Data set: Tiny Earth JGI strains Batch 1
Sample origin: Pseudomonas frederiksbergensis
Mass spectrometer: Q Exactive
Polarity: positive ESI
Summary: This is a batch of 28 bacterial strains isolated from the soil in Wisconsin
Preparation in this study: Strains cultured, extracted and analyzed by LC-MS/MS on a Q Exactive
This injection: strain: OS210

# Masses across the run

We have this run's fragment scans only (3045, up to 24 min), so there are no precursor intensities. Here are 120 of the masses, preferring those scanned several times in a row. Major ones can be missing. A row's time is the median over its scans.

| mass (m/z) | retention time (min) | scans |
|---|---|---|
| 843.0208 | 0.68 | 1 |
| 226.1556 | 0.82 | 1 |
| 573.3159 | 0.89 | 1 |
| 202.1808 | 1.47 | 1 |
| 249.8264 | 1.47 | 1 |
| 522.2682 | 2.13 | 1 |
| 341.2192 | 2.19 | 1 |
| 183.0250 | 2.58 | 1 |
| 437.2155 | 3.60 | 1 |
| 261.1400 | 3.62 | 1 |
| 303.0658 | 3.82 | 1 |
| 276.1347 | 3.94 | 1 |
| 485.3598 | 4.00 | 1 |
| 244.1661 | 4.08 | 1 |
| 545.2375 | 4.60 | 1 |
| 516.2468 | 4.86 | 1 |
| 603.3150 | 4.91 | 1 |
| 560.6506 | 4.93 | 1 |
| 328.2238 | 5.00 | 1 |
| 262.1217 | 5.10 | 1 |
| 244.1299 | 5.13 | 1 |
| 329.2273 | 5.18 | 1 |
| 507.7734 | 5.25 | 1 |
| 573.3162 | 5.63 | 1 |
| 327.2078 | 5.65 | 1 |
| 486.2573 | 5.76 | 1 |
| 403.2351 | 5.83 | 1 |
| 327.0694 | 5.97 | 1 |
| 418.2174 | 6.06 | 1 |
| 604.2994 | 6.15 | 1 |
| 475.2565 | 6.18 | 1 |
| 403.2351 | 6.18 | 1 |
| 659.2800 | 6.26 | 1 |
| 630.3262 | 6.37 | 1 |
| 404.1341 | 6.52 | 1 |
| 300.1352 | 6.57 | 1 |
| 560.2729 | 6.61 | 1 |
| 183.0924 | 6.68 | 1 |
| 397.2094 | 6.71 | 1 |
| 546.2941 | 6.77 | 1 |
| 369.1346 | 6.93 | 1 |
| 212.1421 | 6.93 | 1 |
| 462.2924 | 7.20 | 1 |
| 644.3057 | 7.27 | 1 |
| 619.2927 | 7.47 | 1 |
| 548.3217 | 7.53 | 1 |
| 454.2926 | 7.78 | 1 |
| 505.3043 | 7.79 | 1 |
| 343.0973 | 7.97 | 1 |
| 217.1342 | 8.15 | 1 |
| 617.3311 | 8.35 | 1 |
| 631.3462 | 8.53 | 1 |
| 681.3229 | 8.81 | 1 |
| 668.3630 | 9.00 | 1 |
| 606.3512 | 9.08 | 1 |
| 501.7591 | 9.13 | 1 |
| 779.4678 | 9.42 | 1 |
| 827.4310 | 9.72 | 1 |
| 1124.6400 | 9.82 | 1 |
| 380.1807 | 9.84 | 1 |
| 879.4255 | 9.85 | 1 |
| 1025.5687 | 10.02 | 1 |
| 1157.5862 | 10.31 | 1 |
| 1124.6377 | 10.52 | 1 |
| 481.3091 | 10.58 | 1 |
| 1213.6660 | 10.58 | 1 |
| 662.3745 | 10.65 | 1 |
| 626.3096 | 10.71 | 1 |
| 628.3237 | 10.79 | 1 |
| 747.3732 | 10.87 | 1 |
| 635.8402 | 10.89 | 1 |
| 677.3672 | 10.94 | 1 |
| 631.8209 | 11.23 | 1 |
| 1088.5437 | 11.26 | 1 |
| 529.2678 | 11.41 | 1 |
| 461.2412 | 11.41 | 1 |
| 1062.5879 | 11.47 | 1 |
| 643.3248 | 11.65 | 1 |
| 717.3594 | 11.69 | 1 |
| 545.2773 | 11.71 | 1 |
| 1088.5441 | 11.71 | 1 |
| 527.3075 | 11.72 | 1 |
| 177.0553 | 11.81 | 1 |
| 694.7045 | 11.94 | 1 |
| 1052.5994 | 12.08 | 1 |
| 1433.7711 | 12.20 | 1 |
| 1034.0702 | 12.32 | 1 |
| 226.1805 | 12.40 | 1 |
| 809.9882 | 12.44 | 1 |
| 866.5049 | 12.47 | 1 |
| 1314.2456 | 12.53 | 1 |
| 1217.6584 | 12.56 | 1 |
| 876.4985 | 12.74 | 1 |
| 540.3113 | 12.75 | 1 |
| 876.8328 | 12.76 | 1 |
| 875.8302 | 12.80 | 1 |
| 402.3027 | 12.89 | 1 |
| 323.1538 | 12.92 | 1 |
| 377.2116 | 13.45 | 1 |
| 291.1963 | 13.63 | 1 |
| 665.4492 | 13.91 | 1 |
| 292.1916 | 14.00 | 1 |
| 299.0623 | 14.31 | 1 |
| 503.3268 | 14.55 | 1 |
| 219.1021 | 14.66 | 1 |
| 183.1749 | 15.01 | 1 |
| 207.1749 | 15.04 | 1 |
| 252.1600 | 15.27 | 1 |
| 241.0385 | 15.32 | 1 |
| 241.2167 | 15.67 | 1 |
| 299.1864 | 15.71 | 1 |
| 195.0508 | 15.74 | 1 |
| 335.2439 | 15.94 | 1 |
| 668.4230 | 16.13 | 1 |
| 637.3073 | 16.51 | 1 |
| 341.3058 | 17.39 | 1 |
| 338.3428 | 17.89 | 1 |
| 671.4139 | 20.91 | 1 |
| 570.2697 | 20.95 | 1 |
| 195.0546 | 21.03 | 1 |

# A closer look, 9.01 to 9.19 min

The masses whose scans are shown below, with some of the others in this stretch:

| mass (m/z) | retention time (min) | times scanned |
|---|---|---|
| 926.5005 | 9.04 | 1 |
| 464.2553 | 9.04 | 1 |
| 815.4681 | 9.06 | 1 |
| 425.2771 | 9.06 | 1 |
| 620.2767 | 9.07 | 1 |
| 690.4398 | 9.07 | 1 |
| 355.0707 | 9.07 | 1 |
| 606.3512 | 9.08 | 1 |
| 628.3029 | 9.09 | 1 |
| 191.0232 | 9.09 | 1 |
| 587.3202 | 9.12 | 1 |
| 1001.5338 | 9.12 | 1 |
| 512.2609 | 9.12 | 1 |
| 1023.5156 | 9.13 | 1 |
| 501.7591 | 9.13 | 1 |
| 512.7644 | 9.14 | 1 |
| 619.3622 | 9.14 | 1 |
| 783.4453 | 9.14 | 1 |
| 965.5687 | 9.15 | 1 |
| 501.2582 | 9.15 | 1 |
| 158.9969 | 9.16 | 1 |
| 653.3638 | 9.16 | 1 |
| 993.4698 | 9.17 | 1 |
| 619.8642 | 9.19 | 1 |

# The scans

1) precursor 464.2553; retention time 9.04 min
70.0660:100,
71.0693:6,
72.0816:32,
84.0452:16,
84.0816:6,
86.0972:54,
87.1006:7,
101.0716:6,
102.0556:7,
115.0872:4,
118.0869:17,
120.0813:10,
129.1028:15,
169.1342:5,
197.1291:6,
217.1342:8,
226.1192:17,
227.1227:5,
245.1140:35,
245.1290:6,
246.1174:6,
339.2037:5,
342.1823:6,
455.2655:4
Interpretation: Low-mass fragments fit 129.1028 C6H13N2O+, 120.0813 C8H10N+, 118.0869 C5H12NO2+, 102.0556 C4H8NO2+, 101.0716 C4H9N2O+, 86.0972 C5H12N+, 84.0816 C5H10N+, 84.0452 C4H6NO+. Possible markers: 86.0972 (leucine or isoleucine immonium), 84.0452 (glutamate or glutamine fragment). No confident formula. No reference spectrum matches.

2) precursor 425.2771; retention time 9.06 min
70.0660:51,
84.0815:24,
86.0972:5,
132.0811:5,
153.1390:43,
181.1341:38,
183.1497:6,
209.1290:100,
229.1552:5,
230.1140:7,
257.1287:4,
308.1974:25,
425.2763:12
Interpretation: C21H37N4O5+; most likely C21H36N4O5 as [M+H]+. No structure assigned.
Peak assignments:
  70.0660 C4H8N+
  84.0815 C5H10N+
  86.0972 C5H12N+
  132.0811 C9H10N+
  153.1390 C9H17N2+
  181.1341 C10H17N2O+
  183.1497 C10H19N2O+
  209.1290 C11H17N2O2+
  229.1552 C11H21N2O3+ loss of C10H16N2O2
  230.1140 C9H16N3O4+ loss of C12H21NO
  308.1974 C16H26N3O3+ loss of C5H11NO2
  425.2763 C21H37N4O5+ precursor

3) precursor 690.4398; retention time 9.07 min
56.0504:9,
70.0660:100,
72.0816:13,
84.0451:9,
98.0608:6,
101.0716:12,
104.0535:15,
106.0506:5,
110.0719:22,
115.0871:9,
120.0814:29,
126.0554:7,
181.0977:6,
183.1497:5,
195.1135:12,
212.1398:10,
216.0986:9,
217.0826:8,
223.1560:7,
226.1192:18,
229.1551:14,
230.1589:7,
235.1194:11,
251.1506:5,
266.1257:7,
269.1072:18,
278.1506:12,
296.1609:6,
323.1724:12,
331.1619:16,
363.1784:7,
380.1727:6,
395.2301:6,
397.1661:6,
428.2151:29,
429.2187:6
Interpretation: C34H57N8O7+; most likely C34H56N8O7 as [M+H]+. No structure assigned. What was isolated is the M+1 isotope of that ion.

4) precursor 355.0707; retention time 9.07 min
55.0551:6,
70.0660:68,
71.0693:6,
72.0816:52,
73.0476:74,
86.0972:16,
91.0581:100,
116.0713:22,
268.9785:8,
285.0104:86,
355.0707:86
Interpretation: Reads as siloxane background ion.

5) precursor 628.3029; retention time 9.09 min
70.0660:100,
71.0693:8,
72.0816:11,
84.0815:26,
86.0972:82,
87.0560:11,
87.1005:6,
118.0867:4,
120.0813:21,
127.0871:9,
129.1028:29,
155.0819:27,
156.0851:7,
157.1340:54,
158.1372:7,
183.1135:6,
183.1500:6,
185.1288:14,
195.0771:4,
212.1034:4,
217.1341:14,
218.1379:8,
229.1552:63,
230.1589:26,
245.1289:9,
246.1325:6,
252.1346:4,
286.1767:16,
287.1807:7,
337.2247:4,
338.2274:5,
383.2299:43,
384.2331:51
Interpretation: Low-mass fragments fit 157.1340 C8H17N2O+, 155.0819 C7H11N2O2+, 129.1028 C6H13N2O+, 127.0871 C6H11N2O+, 120.0813 C8H10N+, 87.0560 C3H7N2O+, 86.0972 C5H12N+, 84.0815 C5H10N+. Possible markers: 120.0813 (phenylalanine immonium), 86.0972 (leucine or isoleucine immonium), 84.0815 (lysine or pipecolate immonium). No confident formula. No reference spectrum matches.

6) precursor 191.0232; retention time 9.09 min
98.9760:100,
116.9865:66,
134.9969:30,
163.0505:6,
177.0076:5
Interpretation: Probably not a sample metabolite as such: calcium adduct ion, CaC5H11O5+.

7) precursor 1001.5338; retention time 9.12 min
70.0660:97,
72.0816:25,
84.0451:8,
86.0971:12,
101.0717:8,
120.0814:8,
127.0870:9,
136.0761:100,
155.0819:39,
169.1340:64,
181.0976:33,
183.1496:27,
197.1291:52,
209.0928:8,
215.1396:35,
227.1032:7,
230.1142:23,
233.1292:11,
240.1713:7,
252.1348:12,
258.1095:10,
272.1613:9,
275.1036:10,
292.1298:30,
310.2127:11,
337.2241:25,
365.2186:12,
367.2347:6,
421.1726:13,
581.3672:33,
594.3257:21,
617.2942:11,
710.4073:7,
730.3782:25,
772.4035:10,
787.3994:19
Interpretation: [M+H]+ of C47H72N10O14; probably CC(C)CC(NC(=O)C(NC(=O)C1CCCN1C(=O)C(CCC(=O)O)NC(=O)C(CCC(N)=O)NC(=O)C(N)Cc1ccc(O)cc1)C(C)C)C(=O)NCC(=O)N1CCCC1C(=O)NC(C(=O)O)C(C)C or a near isomer. Likely class: Carboxylic acids and derivatives.
Peak assignments:
  70.0660 C4H8N+
  72.0816 C4H10N+
  84.0451 C4H6NO+
  86.0971 C5H12N+
  101.0717 C4H9N2O+
  120.0814 C8H10N+
  127.0870 C6H11N2O+
  136.0761 C8H10NO+
  155.0819 C7H11N2O2+
  169.1340 C9H17N2O+
  181.0976 C9H13N2O2+
  183.1496 C10H19N2O+
  197.1291 C10H17N2O2+
  209.0928 C10H13N2O3+
  215.1396 C10H19N2O3+
  227.1032 C10H15N2O4+
  230.1142 C9H16N3O4+
  233.1292 C13H17N2O2+
  240.1713 C12H22N3O2+
  252.1348 C12H18N3O3+
  258.1095 C10H16N3O5+
  272.1613 C12H22N3O4+
  275.1036 C14H15N2O4+
  292.1298 C14H18N3O4+
  365.2186 C17H33O8+

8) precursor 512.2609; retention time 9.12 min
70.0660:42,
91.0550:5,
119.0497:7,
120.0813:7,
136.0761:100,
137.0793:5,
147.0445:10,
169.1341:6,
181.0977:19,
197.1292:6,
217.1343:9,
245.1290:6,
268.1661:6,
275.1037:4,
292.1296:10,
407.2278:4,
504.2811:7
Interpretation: Low-mass fragments fit 169.1341 C9H17N2O+, 136.0761 C8H10NO+, 120.0813 C8H10N+, 91.0550 C7H7+. Possible markers: 136.0761 (tyrosine immonium). No confident formula. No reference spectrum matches.

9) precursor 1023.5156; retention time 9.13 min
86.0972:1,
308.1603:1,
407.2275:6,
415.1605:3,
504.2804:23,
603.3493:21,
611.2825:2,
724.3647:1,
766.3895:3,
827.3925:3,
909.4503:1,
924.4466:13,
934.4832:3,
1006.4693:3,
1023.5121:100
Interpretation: Comes out with scan 7, and together they fit one molecule, C47H72N10O14, as [M+H]+ there and [M+Na]+ here. [M+Na]+ of C47H72N10O14; a weak lead is CC(C)CC(NC(=O)C(NC(=O)C1CCCN1C(=O)C(CCC(=O)O)NC(=O)C(CCC(N)=O)NC(=O)C(N)Cc1ccc(O)cc1)C(C)C)C(=O)NCC(=O)N1CCCC1C(=O)NC(C(=O)O)C(C)C or something close to it. This ion alone may not settle the call.
Peak assignments:
  86.0972 C5H12N+
  308.1603 C14H19N7Na+
  924.4466 C42H63N9NaO13+ loss of C5H9NO
  1023.5121 C47H72N10NaO14+ precursor

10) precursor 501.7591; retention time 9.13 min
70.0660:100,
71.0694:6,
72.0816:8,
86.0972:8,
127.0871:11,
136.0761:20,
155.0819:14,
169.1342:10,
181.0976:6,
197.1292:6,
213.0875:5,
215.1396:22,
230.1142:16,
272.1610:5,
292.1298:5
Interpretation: Low-mass fragments fit 169.1342 C9H17N2O+, 155.0819 C7H11N2O2+, 136.0761 C8H10NO+, 127.0871 C6H11N2O+, 86.0972 C5H12N+. Possible markers: 136.0761 (tyrosine immonium). No confident formula. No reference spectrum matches.

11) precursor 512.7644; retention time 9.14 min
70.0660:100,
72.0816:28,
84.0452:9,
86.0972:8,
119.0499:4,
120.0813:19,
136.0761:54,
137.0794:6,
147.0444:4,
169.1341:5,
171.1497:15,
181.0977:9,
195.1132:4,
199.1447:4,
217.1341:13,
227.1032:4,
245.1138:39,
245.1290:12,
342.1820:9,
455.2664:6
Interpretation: Low-mass fragments fit 171.1497 C9H19N2O+, 136.0761 C8H10NO+, 120.0813 C8H10N+, 86.0972 C5H12N+, 84.0452 C4H6NO+. Possible markers: 136.0761 (tyrosine immonium), 120.0813 (phenylalanine immonium). No confident formula. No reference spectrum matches.

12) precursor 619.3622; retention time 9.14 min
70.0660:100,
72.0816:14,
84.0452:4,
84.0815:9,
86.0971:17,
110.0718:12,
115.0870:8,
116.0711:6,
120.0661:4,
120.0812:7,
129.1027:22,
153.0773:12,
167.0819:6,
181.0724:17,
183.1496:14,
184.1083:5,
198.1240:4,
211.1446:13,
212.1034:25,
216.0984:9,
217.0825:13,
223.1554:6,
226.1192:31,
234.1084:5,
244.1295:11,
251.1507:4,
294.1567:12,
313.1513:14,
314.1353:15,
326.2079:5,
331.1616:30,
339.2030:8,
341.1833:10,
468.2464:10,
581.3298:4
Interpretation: Low-mass fragments fit 167.0819 C8H11N2O2+, 153.0773 C6H9N4O+, 129.1027 C6H13N2O+, 120.0812 C8H10N+, 116.0711 C5H10NO2+, 115.0870 C5H11N2O+, 110.0718 C5H8N3+, 86.0971 C5H12N+, 84.0815 C5H10N+. Possible markers: 86.0971 (leucine or isoleucine immonium). No confident formula. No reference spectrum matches.

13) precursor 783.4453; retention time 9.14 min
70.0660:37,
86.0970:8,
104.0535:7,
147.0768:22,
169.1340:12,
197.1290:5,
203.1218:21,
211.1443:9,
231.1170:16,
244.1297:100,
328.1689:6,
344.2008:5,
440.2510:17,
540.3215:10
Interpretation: C36H63N8O9S+; most likely C36H62N8O9S as [M+H]+. No structure assigned.
Peak assignments:
  70.0660 C4H8N+
  86.0970 C5H12N+
  104.0535 C4H10NS+
  147.0768 C5H11N2O3+
  169.1340 C9H17N2O+
  203.1218 C9H19N2OS+
  211.1443 C11H19N2O2+
  244.1297 C10H18N3O4+

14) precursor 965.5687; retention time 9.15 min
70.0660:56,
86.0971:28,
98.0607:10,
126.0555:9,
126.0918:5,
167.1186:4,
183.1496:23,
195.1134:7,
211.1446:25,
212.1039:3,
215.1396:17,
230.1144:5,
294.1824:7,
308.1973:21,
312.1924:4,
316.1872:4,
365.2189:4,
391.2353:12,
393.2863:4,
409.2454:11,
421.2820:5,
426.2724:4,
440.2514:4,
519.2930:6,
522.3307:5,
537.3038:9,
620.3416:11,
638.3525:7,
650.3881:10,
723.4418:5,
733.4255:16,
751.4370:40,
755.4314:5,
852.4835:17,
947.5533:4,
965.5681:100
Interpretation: [M+H]+ of C45H76N10O13; a weak lead is CCC(C)C(N)C(=O)N1CCCC1C(=O)N1CCCC1C(=O)NC(CC(C)C)C(=O)NC(C(=O)NC(CCC(N)=O)C(=O)NC(C(=O)N1CCCC1C(=O)NC(C(=O)O)C(C)C)C(C)O)C(C)O or something close to it. Likely class: Polypeptides.
Peak assignments:
  70.0660 C4H8N+
  86.0971 C5H12N+
  98.0607 C5H8NO+
  126.0555 C6H8NO2+
  126.0918 C7H12NO+
  167.1186 C9H15N2O+
  183.1496 C10H19N2O+
  195.1134 C10H15N2O2+
  211.1446 C11H19N2O2+
  212.1039 C9H14N3O3+
  215.1396 C10H19N2O3+
  230.1144 C9H16N3O4+
  294.1824 C15H24N3O3+
  308.1973 C16H26N3O3+
  312.1924 C15H26N3O4+
  316.1872 C14H26N3O5+
  391.2353 C20H31N4O4+
  751.4370 C35H59N8O10+
  755.4314 C34H59N8O11+
  852.4835 C39H66N9O12+ loss of C6H11NO
  965.5681 C45H77N10O13+ precursor

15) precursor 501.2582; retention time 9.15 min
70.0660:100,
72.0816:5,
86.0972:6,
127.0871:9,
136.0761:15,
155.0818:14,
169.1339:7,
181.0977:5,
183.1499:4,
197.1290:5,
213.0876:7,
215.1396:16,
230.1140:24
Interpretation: Low-mass fragments fit 169.1339 C9H17N2O+, 155.0818 C7H11N2O2+, 136.0761 C8H10NO+, 127.0871 C6H11N2O+, 86.0972 C5H12N+. Possible markers: 136.0761 (tyrosine immonium). No confident formula. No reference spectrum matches.

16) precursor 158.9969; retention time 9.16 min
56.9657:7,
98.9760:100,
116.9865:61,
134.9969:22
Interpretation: Reads as inorganic or metal-containing ion.

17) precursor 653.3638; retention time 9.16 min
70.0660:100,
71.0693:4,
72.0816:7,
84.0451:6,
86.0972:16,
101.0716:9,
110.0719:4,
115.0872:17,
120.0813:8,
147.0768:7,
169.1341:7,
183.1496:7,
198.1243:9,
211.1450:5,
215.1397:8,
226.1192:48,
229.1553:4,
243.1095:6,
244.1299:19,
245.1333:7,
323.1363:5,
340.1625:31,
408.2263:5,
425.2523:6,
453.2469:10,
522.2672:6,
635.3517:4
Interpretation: C29H49N8O9+; most likely C29H48N8O9 as [M+H]+. No structure assigned.
Peak assignments:
  70.0660 C4H8N+
  72.0816 C4H10N+
  84.0451 C4H6NO+
  86.0972 C5H12N+
  101.0716 C4H9N2O+
  110.0719 C5H8N3+
  115.0872 C5H11N2O+
  120.0813 C8H10N+
  147.0768 C5H11N2O3+
  169.1341 C9H17N2O+
  183.1496 C10H19N2O+
  198.1243 C9H16N3O2+
  211.1450 C11H19N2O2+
  215.1397 C10H19N2O3+
  226.1192 C10H16N3O3+
  229.1553 C11H21N2O3+
  243.1095 C9H15N4O4+
  244.1299 C10H18N3O4+
  323.1363 C14H19N4O5+
  340.1625 C14H22N5O5+
  408.2263 C19H30N5O5+
  425.2523 C19H33N6O5+
  453.2469 C20H33N6O6+
  635.3517 C29H47N8O8+ loss of H2O

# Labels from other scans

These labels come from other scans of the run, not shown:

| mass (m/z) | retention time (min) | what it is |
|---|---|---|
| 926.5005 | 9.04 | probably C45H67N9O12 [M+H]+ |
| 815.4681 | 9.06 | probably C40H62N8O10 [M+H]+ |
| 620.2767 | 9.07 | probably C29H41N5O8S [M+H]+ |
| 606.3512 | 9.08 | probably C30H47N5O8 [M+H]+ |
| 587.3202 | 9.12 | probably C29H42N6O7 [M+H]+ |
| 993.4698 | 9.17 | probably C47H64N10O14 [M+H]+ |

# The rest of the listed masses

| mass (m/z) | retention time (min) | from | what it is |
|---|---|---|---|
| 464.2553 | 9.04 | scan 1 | unassigned |
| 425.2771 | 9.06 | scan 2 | probably C21H36N4O5 [M+H]+ |
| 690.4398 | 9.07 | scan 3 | perhaps an isotope peak of C34H57N8O7+ |
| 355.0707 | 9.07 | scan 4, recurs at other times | probably a siloxane background ion (perhaps background, or a peak's tail) |
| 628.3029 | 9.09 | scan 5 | unassigned |
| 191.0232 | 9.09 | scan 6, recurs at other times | probably a calcium adduct ion (perhaps background, or a peak's tail) |
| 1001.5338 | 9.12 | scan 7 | likely CC(C)CC(NC(=O)C(NC(=O)C1CCCN1C(=O)C(CCC(=O)O)NC(=O)C(CCC(N)=O)NC(=O)C(N)Cc1ccc(O)cc1)C(C)C)C(=O)NCC(=O)N1CCCC1C(=O)NC(C(=O)O)C(C)C or an isomer, C47H72N10O14 [M+H]+ |
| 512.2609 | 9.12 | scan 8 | unassigned |
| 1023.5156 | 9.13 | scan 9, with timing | probably [M+Na]+ of the molecule that gives 1001.5338 (C47H72N10O14) |
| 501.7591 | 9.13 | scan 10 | unassigned |
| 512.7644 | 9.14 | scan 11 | unassigned |
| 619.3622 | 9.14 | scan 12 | unassigned |
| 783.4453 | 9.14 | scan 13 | probably C36H62N8O9S [M+H]+ |
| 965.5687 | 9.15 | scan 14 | tentatively CCC(C)C(N)C(=O)N1CCCC1C(=O)N1CCCC1C(=O)NC(CC(C)C)C(=O)NC(C(=O)NC(CCC(N)=O)C(=O)NC(C(=O)N1CCCC1C(=O)NC(C(=O)O)C(C)C)C(C)O)C(C)O or an isomer, C45H76N10O13 [M+H]+ |
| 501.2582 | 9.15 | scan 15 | unassigned |
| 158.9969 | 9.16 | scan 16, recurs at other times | probably an inorganic or metal-containing ion (perhaps background, or a peak's tail) |
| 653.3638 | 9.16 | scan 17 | probably C29H48N8O9 [M+H]+ |
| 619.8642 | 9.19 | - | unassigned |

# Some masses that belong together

- At 9.12 min, 2 masses probably come from one molecule, likely CC(C)CC(NC(=O)C(NC(=O)C1CCCN1C(=O)C(CCC(=O)O)NC(=O)C(CCC(N)=O)NC(=O)C(N)Cc1ccc(O)cc1)C(C)C)C(=O)NCC(=O)N1CCCC1C(=O)NC(C(=O)O)C(C)C or an isomer (C47H72N10O14): 1001.5338 [M+H]+ and 1023.5156 [M+Na]+.